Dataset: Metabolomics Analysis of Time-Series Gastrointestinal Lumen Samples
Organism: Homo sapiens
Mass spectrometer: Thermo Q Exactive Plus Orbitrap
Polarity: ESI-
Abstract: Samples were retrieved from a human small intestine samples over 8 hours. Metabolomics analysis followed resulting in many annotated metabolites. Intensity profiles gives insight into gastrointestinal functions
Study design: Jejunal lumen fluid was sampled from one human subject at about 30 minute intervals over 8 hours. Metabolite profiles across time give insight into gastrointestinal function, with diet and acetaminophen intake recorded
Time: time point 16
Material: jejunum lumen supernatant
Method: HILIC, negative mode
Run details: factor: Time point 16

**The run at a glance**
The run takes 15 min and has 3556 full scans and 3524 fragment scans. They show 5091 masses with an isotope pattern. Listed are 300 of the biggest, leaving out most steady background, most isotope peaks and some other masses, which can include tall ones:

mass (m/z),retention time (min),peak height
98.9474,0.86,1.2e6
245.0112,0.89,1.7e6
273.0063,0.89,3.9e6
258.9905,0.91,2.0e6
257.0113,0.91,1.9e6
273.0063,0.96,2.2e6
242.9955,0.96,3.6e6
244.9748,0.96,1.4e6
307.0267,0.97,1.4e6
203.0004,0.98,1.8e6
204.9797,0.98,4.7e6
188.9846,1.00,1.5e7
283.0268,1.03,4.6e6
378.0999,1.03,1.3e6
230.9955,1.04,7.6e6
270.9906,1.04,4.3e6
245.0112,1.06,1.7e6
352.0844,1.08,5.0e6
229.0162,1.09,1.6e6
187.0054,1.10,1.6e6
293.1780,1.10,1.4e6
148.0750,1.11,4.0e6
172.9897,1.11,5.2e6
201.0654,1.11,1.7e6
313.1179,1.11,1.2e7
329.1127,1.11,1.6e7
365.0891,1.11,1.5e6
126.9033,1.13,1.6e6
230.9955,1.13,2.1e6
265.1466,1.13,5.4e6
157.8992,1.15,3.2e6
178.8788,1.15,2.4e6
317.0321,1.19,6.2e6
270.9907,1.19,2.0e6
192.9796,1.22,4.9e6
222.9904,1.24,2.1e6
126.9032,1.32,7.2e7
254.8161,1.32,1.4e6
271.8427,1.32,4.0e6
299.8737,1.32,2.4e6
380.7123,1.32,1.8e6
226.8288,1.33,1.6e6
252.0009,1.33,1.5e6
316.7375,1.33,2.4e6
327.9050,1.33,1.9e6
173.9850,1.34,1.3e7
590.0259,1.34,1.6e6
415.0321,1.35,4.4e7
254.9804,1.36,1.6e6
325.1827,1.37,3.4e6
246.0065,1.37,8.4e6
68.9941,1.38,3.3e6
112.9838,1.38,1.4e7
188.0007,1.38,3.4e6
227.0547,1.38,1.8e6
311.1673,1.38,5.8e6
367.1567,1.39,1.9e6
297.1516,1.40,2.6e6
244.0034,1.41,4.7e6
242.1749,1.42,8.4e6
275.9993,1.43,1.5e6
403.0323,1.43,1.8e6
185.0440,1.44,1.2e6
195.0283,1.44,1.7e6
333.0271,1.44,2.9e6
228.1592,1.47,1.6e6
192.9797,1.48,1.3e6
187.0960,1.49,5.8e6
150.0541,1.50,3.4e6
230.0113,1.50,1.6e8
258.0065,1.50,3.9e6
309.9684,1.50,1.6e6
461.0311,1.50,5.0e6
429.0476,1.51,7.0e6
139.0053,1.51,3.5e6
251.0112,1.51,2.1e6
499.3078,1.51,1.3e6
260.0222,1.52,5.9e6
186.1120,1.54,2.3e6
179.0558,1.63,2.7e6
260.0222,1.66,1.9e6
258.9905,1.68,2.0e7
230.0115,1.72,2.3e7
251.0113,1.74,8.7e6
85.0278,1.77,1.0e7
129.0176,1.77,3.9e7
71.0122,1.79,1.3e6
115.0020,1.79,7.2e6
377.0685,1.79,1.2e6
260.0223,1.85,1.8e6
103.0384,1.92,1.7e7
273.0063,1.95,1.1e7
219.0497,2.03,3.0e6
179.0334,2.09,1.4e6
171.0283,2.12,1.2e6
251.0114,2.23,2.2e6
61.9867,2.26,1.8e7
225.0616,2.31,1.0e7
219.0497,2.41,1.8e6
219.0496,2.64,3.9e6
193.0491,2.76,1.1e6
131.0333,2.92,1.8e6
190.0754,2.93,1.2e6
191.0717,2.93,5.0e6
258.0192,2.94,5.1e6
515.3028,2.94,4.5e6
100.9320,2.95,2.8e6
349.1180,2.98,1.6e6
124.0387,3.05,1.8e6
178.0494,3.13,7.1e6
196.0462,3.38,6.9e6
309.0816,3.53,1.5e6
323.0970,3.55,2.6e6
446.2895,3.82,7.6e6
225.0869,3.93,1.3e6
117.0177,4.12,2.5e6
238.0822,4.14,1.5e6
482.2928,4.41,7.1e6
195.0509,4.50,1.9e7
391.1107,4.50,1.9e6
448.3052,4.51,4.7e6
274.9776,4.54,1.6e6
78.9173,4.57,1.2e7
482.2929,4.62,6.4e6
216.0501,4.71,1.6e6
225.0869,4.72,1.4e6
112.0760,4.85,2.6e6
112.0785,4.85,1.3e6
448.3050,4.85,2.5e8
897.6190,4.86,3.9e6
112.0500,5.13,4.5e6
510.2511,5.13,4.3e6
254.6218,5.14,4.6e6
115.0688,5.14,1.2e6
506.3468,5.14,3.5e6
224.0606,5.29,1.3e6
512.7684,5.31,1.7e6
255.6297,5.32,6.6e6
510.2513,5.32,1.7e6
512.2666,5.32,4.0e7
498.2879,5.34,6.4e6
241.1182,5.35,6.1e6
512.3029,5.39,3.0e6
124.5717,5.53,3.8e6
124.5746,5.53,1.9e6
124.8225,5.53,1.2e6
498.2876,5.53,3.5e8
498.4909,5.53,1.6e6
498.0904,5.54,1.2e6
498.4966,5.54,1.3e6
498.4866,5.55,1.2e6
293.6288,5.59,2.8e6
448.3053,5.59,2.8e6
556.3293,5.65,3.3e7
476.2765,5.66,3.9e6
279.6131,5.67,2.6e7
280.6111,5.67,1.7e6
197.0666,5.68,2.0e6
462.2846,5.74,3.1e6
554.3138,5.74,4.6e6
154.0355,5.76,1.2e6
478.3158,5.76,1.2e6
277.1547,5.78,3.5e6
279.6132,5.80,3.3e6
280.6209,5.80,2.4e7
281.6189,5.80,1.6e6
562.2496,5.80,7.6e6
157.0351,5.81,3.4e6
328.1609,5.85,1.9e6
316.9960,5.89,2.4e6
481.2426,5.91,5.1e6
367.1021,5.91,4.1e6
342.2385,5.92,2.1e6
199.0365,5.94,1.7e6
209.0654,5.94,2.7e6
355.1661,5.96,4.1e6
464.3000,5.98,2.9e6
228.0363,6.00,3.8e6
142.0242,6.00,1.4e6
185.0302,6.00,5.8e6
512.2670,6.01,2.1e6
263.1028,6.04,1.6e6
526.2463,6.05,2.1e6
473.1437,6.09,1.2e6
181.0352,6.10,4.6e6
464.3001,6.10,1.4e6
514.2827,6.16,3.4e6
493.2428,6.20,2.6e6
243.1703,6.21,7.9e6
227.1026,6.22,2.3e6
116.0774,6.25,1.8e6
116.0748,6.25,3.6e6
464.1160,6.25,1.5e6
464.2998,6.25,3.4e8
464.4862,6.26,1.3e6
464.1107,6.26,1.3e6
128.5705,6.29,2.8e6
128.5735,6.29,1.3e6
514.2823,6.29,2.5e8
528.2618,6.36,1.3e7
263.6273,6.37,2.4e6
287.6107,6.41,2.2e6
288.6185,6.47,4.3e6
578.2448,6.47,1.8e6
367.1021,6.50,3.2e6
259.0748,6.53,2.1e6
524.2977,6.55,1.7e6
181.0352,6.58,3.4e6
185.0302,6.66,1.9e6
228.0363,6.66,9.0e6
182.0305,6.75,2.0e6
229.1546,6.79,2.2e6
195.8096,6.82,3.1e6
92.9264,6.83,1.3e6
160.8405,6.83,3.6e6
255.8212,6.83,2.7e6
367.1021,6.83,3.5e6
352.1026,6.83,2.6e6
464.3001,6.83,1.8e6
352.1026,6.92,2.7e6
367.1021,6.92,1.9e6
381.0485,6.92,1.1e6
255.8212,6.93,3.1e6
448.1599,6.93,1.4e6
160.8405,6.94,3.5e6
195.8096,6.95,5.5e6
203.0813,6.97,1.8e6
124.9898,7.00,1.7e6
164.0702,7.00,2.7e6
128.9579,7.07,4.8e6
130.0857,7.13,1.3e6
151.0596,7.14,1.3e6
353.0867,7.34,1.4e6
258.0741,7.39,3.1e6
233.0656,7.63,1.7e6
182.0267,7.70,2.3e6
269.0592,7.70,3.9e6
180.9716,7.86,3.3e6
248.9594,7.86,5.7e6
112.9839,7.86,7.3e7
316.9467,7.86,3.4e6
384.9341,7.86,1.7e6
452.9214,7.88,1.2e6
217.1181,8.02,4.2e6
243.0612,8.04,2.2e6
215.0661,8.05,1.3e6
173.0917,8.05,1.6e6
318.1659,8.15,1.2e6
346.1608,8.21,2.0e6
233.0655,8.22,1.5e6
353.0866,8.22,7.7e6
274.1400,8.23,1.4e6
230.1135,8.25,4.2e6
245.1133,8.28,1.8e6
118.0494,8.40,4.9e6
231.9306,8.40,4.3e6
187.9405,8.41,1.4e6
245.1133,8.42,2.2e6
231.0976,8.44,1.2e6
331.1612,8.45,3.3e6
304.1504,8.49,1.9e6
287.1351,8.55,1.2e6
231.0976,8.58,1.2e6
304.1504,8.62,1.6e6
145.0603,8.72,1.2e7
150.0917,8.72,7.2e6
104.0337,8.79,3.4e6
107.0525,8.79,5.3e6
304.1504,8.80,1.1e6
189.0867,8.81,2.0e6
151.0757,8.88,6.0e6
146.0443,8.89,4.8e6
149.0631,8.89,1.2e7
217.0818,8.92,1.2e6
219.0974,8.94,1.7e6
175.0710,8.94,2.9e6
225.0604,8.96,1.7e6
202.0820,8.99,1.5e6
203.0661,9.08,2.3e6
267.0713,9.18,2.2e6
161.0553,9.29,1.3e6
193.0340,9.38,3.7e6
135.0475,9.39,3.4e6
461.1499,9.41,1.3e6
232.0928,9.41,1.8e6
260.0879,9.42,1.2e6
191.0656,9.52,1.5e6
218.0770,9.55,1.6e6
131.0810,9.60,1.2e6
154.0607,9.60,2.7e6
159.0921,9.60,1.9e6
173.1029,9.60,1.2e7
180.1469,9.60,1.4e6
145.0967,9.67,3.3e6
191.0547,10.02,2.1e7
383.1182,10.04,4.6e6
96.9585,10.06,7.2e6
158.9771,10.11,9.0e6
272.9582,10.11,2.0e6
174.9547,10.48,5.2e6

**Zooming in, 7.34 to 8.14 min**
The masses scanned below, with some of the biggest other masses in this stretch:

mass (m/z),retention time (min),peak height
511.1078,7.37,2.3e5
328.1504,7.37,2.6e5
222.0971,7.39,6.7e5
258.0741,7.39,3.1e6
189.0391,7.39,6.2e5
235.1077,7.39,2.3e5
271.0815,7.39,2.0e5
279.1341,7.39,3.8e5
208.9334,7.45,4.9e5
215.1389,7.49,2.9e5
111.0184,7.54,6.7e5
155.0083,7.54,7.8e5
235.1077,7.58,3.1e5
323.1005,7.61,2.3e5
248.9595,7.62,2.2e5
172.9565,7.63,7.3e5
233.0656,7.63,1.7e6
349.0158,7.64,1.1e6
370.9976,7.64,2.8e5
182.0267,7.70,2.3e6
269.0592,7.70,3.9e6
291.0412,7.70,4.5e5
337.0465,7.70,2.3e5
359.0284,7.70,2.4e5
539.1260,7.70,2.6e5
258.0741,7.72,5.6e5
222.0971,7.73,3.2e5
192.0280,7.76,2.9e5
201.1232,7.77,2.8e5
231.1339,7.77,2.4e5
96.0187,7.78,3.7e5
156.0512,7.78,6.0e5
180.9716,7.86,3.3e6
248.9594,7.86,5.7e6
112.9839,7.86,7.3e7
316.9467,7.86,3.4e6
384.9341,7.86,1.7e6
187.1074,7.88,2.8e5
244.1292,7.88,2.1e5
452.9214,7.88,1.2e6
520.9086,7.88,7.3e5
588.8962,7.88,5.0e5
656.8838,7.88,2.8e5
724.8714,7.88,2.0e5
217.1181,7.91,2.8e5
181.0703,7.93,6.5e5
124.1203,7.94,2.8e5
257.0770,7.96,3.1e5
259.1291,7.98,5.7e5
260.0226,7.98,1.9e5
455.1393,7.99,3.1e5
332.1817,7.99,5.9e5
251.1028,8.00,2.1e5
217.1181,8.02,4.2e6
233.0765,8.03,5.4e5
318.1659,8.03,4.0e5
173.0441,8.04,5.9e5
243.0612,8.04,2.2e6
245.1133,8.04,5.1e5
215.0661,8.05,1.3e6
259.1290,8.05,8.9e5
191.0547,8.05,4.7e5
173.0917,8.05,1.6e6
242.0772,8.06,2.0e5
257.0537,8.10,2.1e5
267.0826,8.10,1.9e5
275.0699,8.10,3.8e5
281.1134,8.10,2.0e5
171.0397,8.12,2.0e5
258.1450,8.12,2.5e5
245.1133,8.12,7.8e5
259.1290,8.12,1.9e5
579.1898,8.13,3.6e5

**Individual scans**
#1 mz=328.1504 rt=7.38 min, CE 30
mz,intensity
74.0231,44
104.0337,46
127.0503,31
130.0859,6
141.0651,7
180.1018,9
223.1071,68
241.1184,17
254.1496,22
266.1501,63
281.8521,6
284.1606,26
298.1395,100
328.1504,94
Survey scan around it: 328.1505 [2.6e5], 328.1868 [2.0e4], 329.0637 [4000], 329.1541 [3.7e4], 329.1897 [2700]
Ion C14H22N3O6-, likely [M-H]- of C14H23N3O6; structure open.
Peak assignments:
74.0231 = C2H4NO2-
104.0337 = C3H6NO3-
127.0503 = C5H7N2O2-
130.0859 = C6H12NO2-
141.0651 = C6H9N2O2-
180.1018 = C10H14NO2-
223.1071 = C11H15N2O3-
241.1184 = C11H17N2O4- (loss of C3H5NO2)
266.1501 = C13H20N3O3- (loss of CH2O3)
284.1606 = C13H22N3O4- (loss of CO2)
298.1395 = C13H20N3O5- (loss of CH2O)
328.1504 = C14H22N3O6- precursor

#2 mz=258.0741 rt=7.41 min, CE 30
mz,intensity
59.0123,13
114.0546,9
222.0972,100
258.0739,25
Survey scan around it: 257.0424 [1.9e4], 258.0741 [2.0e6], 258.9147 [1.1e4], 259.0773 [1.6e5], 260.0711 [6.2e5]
Ion C8H17ClNO6-, likely [M+Cl]- of C8H17NO6; structure open.
Chance of each structure for C8H17NO6 [M+Cl]-:
23% N-(1,3,4,5,6-pentahydroxyhexan-2-yl)acetamide, CC(=O)NC(CO)C(O)C(O)C(O)CO
77% none of these
Peak assignments:
59.0123 = C2H3O2-
114.0546 = C5H8NO2-
222.0972 = C8H16NO6- (loss of HCl)
258.0739 = C8H17ClNO6- precursor

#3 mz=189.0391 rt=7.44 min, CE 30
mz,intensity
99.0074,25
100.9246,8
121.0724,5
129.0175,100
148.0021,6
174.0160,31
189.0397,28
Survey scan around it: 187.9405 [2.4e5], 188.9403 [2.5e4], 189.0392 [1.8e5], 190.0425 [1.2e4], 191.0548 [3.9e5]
Ion formula C7H9O6-; adduct and structure open.
Peak assignments:
99.0074 = C4H3O3- (loss of C3H6O3)
129.0175 = C5H5O4- (loss of C2H4O2)
174.0160 = C6H6O6-•
189.0397 = C7H9O6- precursor

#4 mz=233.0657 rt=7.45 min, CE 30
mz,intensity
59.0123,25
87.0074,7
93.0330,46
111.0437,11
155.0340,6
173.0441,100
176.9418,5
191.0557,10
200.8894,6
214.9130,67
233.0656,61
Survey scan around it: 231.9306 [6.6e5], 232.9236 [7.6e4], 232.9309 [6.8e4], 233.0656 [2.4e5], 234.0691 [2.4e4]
Ion formula C9H13O7-; adduct and structure open.
Peak assignments:
59.0123 = C2H3O2-
87.0074 = C3H3O3-
93.0330 = C6H5O-
111.0437 = C6H7O2-
155.0340 = C7H7O4- (loss of C2H6O3)
173.0441 = C7H9O5- (loss of C2H4O2)
233.0656 = C9H13O7- precursor

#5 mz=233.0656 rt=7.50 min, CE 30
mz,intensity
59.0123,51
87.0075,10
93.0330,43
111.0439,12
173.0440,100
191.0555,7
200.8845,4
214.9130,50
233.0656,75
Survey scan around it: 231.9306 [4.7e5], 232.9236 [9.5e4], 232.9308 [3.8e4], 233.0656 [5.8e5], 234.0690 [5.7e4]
Ion formula C9H13O7-; adduct and structure open.
Peak assignments:
59.0123 = C2H3O2-
87.0075 = C3H3O3-
93.0330 = C6H5O-
111.0439 = C6H7O2-
173.0440 = C7H9O5- (loss of C2H4O2)
191.0555 = C7H11O6- (loss of C2H2O)
233.0656 = C9H13O7- precursor

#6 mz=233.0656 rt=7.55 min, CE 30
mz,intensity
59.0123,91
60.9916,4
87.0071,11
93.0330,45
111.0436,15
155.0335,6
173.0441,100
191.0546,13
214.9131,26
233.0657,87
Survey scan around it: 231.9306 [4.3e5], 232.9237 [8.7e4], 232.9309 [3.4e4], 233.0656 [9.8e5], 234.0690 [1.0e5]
Ion formula C9H13O7-; adduct and structure open.
Peak assignments:
59.0123 = C2H3O2-
60.9916 = CHO3-
87.0071 = C3H3O3-
93.0330 = C6H5O-
111.0436 = C6H7O2-
155.0335 = C7H7O4- (loss of C2H6O3)
173.0441 = C7H9O5- (loss of C2H4O2)
191.0546 = C7H11O6- (loss of C2H2O)
233.0657 = C9H13O7- precursor

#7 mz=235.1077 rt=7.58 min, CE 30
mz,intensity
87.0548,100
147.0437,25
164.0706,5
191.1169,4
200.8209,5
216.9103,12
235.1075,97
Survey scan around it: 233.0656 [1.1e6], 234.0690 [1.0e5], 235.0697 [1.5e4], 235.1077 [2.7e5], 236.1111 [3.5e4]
Ion formula C12H15N2O3-; adduct and structure open.
Peak assignments:
87.0548 = C3H7N2O-
147.0437 = C9H7O2- (loss of C3H8N2O)
164.0706 = C9H10NO2- (loss of C3H5NO)
191.1169 = C11H15N2O- (loss of CO2)
235.1075 = C12H15N2O3- precursor

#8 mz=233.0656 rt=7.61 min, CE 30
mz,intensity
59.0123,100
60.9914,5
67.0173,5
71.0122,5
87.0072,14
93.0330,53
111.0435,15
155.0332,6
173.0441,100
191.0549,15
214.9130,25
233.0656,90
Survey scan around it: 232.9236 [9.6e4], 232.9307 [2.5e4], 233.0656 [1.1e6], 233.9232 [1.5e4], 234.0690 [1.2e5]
Ion formula C9H13O7-; adduct and structure open. Likely class: Organooxygen compounds.
Peak assignments:
59.0123 = C2H3O2-
60.9914 = CHO3-
67.0173 = C4H3O-
71.0122 = C3H3O2-
87.0072 = C3H3O3-
93.0330 = C6H5O-
111.0435 = C6H7O2-
155.0332 = C7H7O4- (loss of C2H6O3)
173.0441 = C7H9O5- (loss of C2H4O2)
191.0549 = C7H11O6- (loss of C2H2O)
233.0656 = C9H13O7- precursor

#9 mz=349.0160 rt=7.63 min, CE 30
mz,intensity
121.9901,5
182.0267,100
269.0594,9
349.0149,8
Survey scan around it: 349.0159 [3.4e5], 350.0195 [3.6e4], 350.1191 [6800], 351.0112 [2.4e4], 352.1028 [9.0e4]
Ion C11H13N2O7S2-, likely [M-H]- of C11H14N2O7S2; structure open.
Chance of each structure for C11H14N2O7S2 [M-H]-:
16% CC(=O)Nc1ccc(OS(=O)(=O)O)c(SCC(N)C(=O)O)c1 (in silico)
3% NC(CSC(Cc1ccc(OS(=O)(=O)O)cc1)=NO)C(=O)O (in silico)
81% none of these
Peak assignments:
121.9901 = C2H4NO3S-
182.0267 = C8H8NO2S-
269.0594 = C11H13N2O4S- (loss of SO3)
349.0149 = C11H13N2O7S2- precursor

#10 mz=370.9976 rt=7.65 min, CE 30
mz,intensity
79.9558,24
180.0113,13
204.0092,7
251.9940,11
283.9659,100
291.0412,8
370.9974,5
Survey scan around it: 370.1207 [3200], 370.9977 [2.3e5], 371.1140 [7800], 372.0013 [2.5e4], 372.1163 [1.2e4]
Appears at about the same time as scan 9, and together they fit one molecule, C11H14N2O7S2, as [M-H]- there and [M+Na-2H]- here. The ion is then C11H12N2NaO7S2-.
Peak assignments:
291.0412 = C11H12N2NaO4S- (loss of SO3)
370.9974 = C11H12N2NaO7S2- precursor

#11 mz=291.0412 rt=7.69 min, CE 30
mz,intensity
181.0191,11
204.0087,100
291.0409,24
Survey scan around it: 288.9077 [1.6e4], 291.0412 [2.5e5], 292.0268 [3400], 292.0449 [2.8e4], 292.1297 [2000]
[M+Na-2H]- of C11H14N2O4S; best candidate, uncertain: 3-(Cystein-S-yl)paracetamol, CC(=O)Nc1ccc(O)c(SCC(N)C(=O)O)c1. Another ion of the same compound would help confirm this.
Peak assignments:
181.0191 = C8H7NO2S-•
204.0087 = C8H7NNaO2S- (loss of C3H5NO2)
291.0409 = C11H12N2NaO4S- precursor

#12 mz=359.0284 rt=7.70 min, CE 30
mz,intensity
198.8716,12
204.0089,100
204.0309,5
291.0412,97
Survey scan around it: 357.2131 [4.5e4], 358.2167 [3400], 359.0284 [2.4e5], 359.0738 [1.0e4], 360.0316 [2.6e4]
Candidate ion formulas, none certain: C9H16N2O9PS- 0.16.

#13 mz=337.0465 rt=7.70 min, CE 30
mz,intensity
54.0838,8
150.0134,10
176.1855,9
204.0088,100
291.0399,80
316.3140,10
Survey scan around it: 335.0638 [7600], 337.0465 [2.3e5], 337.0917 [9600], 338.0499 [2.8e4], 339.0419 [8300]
Comes out with scan 11, and the two masses fit one molecule, C11H14N2O4S, as [M+Na-2H]- there and [M-H+HCOONa]- here. So this ion is probably C12H14N2NaO6S-.
Peak assignments:
204.0088 = C8H7NNaO2S-
291.0399 = C11H12N2NaO4S- (loss of CH2O2)

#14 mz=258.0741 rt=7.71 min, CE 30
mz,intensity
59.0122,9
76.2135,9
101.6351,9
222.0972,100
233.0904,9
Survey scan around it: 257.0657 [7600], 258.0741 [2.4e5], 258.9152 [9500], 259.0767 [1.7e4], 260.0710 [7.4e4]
Ion C8H17ClNO6-, likely [M+Cl]- of C8H17NO6; structure open. Likely class: Organooxygen compounds. Another ion of the same compound would help confirm this.
Peak assignments:
59.0122 = C2H3O2-
222.0972 = C8H16NO6- (loss of HCl)

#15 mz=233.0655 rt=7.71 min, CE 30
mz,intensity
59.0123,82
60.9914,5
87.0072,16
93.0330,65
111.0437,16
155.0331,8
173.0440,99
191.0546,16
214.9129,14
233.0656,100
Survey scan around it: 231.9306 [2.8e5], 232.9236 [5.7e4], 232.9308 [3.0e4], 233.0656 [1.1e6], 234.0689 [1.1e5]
Ion formula C9H13O7-; adduct and structure open.
Peak assignments:
59.0123 = C2H3O2-
60.9914 = CHO3-
87.0072 = C3H3O3-
93.0330 = C6H5O-
111.0437 = C6H7O2-
155.0331 = C7H7O4- (loss of C2H6O3)
173.0440 = C7H9O5- (loss of C2H4O2)
191.0546 = C7H11O6- (loss of C2H2O)
233.0656 = C9H13O7- precursor

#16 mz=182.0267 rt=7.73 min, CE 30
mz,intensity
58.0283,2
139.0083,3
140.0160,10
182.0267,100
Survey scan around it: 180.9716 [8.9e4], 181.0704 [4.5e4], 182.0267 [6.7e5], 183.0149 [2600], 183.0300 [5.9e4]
Ion C8H8NO2S-, likely [M-H]- of C8H9NO2S; structure open.
Chance of each structure for C8H9NO2S [M-H]-:
19% N-(4-hydroxy-3-sulfanylphenyl)acetamide, CC(=O)Nc1ccc(O)c(S)c1
3% N-(3-hydroxy-4-sulfanylphenyl)acetamide, CC(=O)Nc1ccc(S)c(O)c1 (in silico)
78% none of these
Peak assignments:
58.0283 = C2H4NO-
139.0083 = C6H5NOS-•
140.0160 = C6H6NOS- (loss of C2H2O)
182.0267 = C8H8NO2S- precursor

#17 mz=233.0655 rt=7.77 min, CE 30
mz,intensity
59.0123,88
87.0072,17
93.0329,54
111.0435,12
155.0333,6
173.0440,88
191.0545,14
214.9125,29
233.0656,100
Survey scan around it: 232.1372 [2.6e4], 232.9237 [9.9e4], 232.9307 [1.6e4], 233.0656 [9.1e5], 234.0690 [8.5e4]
Ion formula C9H13O7-; adduct and structure open.
Peak assignments:
59.0123 = C2H3O2-
87.0072 = C3H3O3-
93.0329 = C6H5O-
111.0435 = C6H7O2-
155.0333 = C7H7O4- (loss of C2H6O3)
173.0440 = C7H9O5- (loss of C2H4O2)
191.0545 = C7H11O6- (loss of C2H2O)
233.0656 = C9H13O7- precursor

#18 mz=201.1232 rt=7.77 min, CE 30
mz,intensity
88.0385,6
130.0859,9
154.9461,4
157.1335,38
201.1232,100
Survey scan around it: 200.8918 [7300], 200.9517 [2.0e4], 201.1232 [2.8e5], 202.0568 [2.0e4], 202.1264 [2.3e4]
Ion C9H17N2O3-, likely [M-H]- of C9H18N2O3; structure open.
Chance of each structure for C9H18N2O3 [M-H]-:
34% Ala-Leu, CC(C)CC(NC(=O)C(C)N)C(=O)O
17% Ala-Ile, CCC(C)C(NC(=O)C(C)N)C(=O)O
6% Leu-ala, CC(C)CC(N)C(=O)NC(C)C(=O)O
43% none of these
Peak assignments:
88.0385 = C3H6NO2-
130.0859 = C6H12NO2- (loss of C3H5NO)
157.1335 = C8H17N2O- (loss of CO2)
201.1232 = C9H17N2O3- precursor

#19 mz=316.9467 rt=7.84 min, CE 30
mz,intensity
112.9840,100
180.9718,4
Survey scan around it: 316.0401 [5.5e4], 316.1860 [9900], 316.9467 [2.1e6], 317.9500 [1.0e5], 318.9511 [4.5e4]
Likely salt cluster ion: C5HO6F6Na2-.

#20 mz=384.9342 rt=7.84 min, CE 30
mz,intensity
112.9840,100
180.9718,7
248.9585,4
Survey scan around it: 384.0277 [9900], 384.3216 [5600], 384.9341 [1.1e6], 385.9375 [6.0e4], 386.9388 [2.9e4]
Likely salt cluster ion: C6O6F9Na2-.

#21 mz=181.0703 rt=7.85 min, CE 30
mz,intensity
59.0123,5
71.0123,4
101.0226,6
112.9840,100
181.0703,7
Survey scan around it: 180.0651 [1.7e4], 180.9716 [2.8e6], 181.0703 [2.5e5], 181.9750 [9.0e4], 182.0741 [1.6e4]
Ion formula C6H13O6-; adduct and structure open. A better scan would help confirm this. Much of the strong signal is not assigned to this ion. The spectrum may be mixed.

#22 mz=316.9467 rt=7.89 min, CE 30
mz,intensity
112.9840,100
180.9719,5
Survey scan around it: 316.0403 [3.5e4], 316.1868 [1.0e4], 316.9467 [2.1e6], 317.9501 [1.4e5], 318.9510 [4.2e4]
Likely salt cluster ion: C5HO6F6Na2-.

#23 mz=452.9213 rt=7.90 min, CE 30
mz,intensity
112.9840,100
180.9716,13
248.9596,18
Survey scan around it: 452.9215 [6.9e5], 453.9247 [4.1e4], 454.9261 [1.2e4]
Reads as inorganic or metal-containing ion.

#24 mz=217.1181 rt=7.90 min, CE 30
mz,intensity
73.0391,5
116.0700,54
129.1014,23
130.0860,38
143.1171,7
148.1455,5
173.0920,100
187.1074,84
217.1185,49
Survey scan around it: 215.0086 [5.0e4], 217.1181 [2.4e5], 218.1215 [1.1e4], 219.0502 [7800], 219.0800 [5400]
Ion C9H17N2O4-, likely [M-H]- of C9H18N2O4; structure open.
Chance of each structure for C9H18N2O4 [M-H]-:
23% Serylleucine, CC(C)CC(NC(=O)C(N)CO)C(=O)O
6% Ser-Ile, CCC(C)C(NC(=O)C(N)CO)C(=O)O
71% none of these
Peak assignments:
73.0391 = C2H5N2O-
116.0700 = C5H10NO2-
129.1014 = C6H13N2O- (loss of C3H4O3)
130.0860 = C6H12NO2- (loss of C3H5NO2)
143.1171 = C7H15N2O- (loss of C2H2O3)
173.0920 = C7H13N2O3- (loss of C2H4O)
187.1074 = C8H15N2O3- (loss of CH2O)
217.1185 = C9H17N2O4- precursor

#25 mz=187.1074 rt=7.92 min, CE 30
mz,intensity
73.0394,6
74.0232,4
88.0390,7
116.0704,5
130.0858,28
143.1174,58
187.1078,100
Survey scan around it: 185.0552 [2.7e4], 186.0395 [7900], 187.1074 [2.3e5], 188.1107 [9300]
Ion formula C8H15N2O3-; adduct and structure open.
Peak assignments:
73.0394 = C2H5N2O-
74.0232 = C2H4NO2-
88.0390 = C3H6NO2- (loss of C5H9NO)
116.0704 = C5H10NO2- (loss of C3H5NO)
130.0858 = C6H12NO2- (loss of C2H3NO)
143.1174 = C7H15N2O- (loss of CO2)
187.1078 = C8H15N2O3- precursor

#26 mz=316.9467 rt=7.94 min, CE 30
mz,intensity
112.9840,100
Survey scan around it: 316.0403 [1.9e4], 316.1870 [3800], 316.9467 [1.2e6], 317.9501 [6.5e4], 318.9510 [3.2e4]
Likely salt cluster ion: C5HO6F6Na2-.

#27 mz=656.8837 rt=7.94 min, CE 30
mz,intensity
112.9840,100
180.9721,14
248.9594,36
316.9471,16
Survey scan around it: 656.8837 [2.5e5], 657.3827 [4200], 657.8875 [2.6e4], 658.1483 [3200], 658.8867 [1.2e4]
Reads as inorganic or metal-containing ion.

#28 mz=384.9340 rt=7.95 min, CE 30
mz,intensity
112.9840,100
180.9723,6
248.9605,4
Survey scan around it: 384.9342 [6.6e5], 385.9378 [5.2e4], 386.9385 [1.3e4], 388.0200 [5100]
Likely salt cluster ion: C6O6F9Na2-.

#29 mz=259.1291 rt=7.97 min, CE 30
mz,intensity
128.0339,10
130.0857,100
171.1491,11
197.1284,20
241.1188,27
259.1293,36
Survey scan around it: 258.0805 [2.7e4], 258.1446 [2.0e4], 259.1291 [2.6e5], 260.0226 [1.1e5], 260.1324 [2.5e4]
Ion C11H19N2O5-, likely [M-H]- of C11H20N2O5; structure open.
Chance of each structure for C11H20N2O5 [M-H]-:
22% Glu-Leu, CC(C)CC(NC(=O)C(N)CCC(=O)O)C(=O)O
11% glutamylisoleucine, CCC(C)C(NC(=O)C(N)CCC(=O)O)C(=O)O
67% none of these
Peak assignments:
128.0339 = C5H6NO3-
130.0857 = C6H12NO2-
171.1491 = C9H19N2O- (loss of C2O4)
197.1284 = C10H17N2O2- (loss of CH2O3)
259.1293 = C11H19N2O5- precursor

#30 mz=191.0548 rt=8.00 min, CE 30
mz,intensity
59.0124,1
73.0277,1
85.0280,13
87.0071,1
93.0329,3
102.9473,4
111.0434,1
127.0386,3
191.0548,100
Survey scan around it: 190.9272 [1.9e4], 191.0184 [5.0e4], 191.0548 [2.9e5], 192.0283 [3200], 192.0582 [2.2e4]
Ion formula C7H11O6-; adduct and structure open. Possibly formed in the source.
Peak assignments:
59.0124 = C2H3O2-
73.0277 = C3H5O2-
85.0280 = C4H5O2-
87.0071 = C3H3O3-
93.0329 = C6H5O-
111.0434 = C6H7O2- (loss of CH4O4)
127.0386 = C6H7O3- (loss of CH2O2 + H2O)
191.0548 = C7H11O6- precursor

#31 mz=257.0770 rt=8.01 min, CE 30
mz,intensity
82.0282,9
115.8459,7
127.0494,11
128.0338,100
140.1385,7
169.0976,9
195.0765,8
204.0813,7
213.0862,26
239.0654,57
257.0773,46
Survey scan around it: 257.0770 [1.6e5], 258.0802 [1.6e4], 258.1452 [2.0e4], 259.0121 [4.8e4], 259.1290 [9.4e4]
Ion formula C10H13N2O6-; adduct and structure open.
Peak assignments:
82.0282 = C4H4NO-
127.0494 = C5H7N2O2-
128.0338 = C5H6NO3-
169.0976 = C8H13N2O2- (loss of C2O4)
195.0765 = C9H11N2O3- (loss of CH2O3)
213.0862 = C9H13N2O4- (loss of CO2)
239.0654 = C10H11N2O5- (loss of H2O)
257.0773 = C10H13N2O6- precursor

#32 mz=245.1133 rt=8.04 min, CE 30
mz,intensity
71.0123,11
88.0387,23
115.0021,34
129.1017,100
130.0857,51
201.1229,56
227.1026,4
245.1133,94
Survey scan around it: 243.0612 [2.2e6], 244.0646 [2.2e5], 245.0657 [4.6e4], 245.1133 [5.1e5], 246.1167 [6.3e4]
Ion formula C10H17N2O5-; adduct and structure open.
Peak assignments:
71.0123 = C3H3O2-
88.0387 = C3H6NO2-
115.0021 = C4H3O4-
129.1017 = C6H13N2O-
130.0857 = C6H12NO2-
201.1229 = C9H17N2O3- (loss of CO2)
227.1026 = C10H15N2O4- (loss of H2O)
245.1133 = C10H17N2O5- precursor

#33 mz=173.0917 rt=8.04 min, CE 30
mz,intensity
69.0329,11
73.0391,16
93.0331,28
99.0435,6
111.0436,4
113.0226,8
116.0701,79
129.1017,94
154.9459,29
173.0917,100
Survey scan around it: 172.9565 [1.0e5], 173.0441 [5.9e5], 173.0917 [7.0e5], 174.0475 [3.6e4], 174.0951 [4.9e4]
Level 2: Gly-Val | C7H14N2O3 | [M-H]- | CC(C)C(N=C(O)CN)C(=O)O.
Peak assignments:
73.0391 = C2H5N2O-
116.0701 = C5H10NO2- (loss of C2H3NO)
129.1017 = C6H13N2O- (loss of CO2)
173.0917 = C7H13N2O3- precursor

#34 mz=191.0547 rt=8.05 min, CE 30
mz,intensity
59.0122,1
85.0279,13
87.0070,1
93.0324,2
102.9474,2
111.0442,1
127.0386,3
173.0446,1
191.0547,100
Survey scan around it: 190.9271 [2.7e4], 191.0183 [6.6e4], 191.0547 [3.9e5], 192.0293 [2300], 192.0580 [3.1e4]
Neutral formula C7H12O6 ([M-H]-); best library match Quinic acid, SMILES OC1(C(=O)O)CC(O)C(O)C(O)C1.
Peak assignments:
59.0122 = C2H3O2- acetate or sugar cross-ring ion
85.0279 = C4H5O2-
87.0070 = C3H3O3-
93.0324 = C6H5O-
111.0442 = C6H7O2- (loss of CH4O4)
127.0386 = C6H7O3- (loss of CH2O2 + H2O)
173.0446 = C7H9O5- (loss of H2O)
191.0547 = C7H11O6- precursor

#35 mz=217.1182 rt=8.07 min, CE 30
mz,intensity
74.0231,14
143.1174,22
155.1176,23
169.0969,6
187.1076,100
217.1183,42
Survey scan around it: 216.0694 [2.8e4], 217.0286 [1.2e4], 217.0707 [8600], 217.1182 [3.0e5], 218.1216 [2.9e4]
Ion C9H17N2O4-, likely [M-H]- of C9H18N2O4; structure open.
Chance of each structure for C9H18N2O4 [M-H]-:
16% Leu-Ser, CC(C)CC(N)C(=O)NC(CO)C(=O)O
11% isoleucylserine, CCC(C)C(N)C(=O)NC(CO)C(=O)O
73% none of these
Peak assignments:
74.0231 = C2H4NO2-
143.1174 = C7H15N2O- (loss of C2H2O3)
155.1176 = C8H15N2O- (loss of CH2O3)
169.0969 = C8H13N2O2- (loss of CH4O2)
187.1076 = C8H15N2O3- (loss of CH2O)
217.1183 = C9H17N2O4- precursor

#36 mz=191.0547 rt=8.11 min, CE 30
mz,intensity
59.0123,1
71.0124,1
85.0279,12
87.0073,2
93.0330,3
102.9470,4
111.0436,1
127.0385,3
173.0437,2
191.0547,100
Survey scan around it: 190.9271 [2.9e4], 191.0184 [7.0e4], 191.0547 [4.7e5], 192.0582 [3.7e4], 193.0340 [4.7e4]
Neutral formula C7H12O6 ([M-H]-); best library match Quinic acid, SMILES O=C(O)C1(O)CC(O)C(O)C(O)C1.
Peak assignments:
59.0123 = C2H3O2- acetate or sugar cross-ring ion
71.0124 = C3H3O2-
85.0279 = C4H5O2-
87.0073 = C3H3O3-
93.0330 = C6H5O-
111.0436 = C6H7O2- (loss of CH4O4)
127.0385 = C6H7O3- (loss of CH2O2 + H2O)
173.0437 = C7H9O5- (loss of H2O)
191.0547 = C7H11O6- precursor

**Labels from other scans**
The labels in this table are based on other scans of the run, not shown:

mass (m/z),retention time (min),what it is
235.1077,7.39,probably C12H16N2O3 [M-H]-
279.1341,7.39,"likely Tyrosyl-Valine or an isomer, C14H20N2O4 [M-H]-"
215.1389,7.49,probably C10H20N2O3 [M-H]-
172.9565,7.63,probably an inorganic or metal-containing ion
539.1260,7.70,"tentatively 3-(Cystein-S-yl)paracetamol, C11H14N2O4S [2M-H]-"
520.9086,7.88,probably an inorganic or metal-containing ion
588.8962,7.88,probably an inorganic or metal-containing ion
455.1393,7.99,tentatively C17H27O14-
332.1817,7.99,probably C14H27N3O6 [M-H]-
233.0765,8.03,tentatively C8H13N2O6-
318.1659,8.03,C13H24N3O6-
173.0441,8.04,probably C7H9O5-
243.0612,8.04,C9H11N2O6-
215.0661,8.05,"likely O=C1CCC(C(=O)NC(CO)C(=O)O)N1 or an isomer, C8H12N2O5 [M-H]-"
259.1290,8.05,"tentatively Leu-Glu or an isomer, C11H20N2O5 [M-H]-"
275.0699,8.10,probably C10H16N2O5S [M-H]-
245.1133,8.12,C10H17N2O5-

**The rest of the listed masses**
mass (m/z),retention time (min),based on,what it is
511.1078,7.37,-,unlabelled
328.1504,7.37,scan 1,probably C14H23N3O6 [M-H]-
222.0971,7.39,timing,probably [M-H]- of the molecule that gives 258.0741 (C8H17NO6)
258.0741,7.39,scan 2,probably C8H17NO6 [M+Cl]-
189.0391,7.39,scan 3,C7H9O6-
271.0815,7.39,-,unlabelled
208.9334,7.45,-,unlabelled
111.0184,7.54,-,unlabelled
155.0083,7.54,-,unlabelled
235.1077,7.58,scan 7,C12H15N2O3-
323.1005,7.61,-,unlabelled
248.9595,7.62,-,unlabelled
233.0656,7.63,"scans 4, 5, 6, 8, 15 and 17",C9H13O7-
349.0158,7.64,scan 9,probably C11H14N2O7S2 [M-H]-
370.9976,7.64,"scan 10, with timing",probably [M+Na-2H]- of the molecule that gives 349.0158 (C11H14N2O7S2)
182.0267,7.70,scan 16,probably C8H9NO2S [M-H]-
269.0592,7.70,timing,probably [M-H]- of the molecule that gives 291.0412 (tentatively 3-(Cystein-S-yl)paracetamol)
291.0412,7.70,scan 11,"tentatively 3-(Cystein-S-yl)paracetamol, C11H14N2O4S [M+Na-2H]-"
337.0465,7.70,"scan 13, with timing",probably [M-H+HCOONa]- of the molecule that gives 291.0412 (tentatively 3-(Cystein-S-yl)paracetamol)
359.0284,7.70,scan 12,unlabelled
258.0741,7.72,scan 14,probably C8H17NO6 [M+Cl]-
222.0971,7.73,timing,probably [M-H]- of the molecule that gives 258.0741 (C8H17NO6)
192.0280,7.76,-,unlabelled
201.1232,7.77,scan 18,probably C9H18N2O3 [M-H]-
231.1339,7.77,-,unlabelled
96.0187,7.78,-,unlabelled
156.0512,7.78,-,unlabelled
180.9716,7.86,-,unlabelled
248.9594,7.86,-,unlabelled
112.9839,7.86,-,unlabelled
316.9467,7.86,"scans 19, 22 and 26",probably a salt cluster ion
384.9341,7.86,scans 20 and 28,probably a salt cluster ion
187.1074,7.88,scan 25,C8H15N2O3-
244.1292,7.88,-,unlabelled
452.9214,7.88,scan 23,probably an inorganic or metal-containing ion
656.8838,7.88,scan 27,probably an inorganic or metal-containing ion
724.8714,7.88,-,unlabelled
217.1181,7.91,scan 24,probably C9H18N2O4 [M-H]-
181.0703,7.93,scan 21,probably C6H13O6- (the spectrum may be mixed)
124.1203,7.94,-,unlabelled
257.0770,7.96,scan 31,C10H13N2O6-
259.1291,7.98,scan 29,probably C11H20N2O5 [M-H]-
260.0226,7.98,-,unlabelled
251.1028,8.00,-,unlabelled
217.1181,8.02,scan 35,probably C9H18N2O4 [M-H]-
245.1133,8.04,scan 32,C10H17N2O5-
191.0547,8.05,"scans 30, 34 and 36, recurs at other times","putatively Quinic acid, C7H12O6 [M-H]- (perhaps background, or a peak's tail)"
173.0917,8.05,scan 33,"putatively Gly-Val, C7H14N2O3 [M-H]-"
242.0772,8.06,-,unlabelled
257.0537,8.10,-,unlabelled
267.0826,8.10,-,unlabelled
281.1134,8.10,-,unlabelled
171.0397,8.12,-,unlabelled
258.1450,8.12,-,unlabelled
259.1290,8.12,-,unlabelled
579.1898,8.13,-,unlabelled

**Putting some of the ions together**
- At 7.39 min, 2 masses probably come from one molecule, C8H17NO6: 258.0741 [M+Cl]- and 222.0971 [M-H]-.
- At 7.64 min, 2 masses probably come from one molecule, C11H14N2O7S2: 349.0158 [M-H]- and 370.9976 [M+Na-2H]-.
- At 7.70 min, 3 masses probably come from one molecule, tentatively 3-(Cystein-S-yl)paracetamol (C11H14N2O4S): 291.0412 [M+Na-2H]-, 269.0592 [M-H]- and 337.0465 [M-H+HCOONa]-.
- At 7.72 min, 2 masses probably come from one molecule, C8H17NO6: 258.0741 [M+Cl]- and 222.0971 [M-H]-.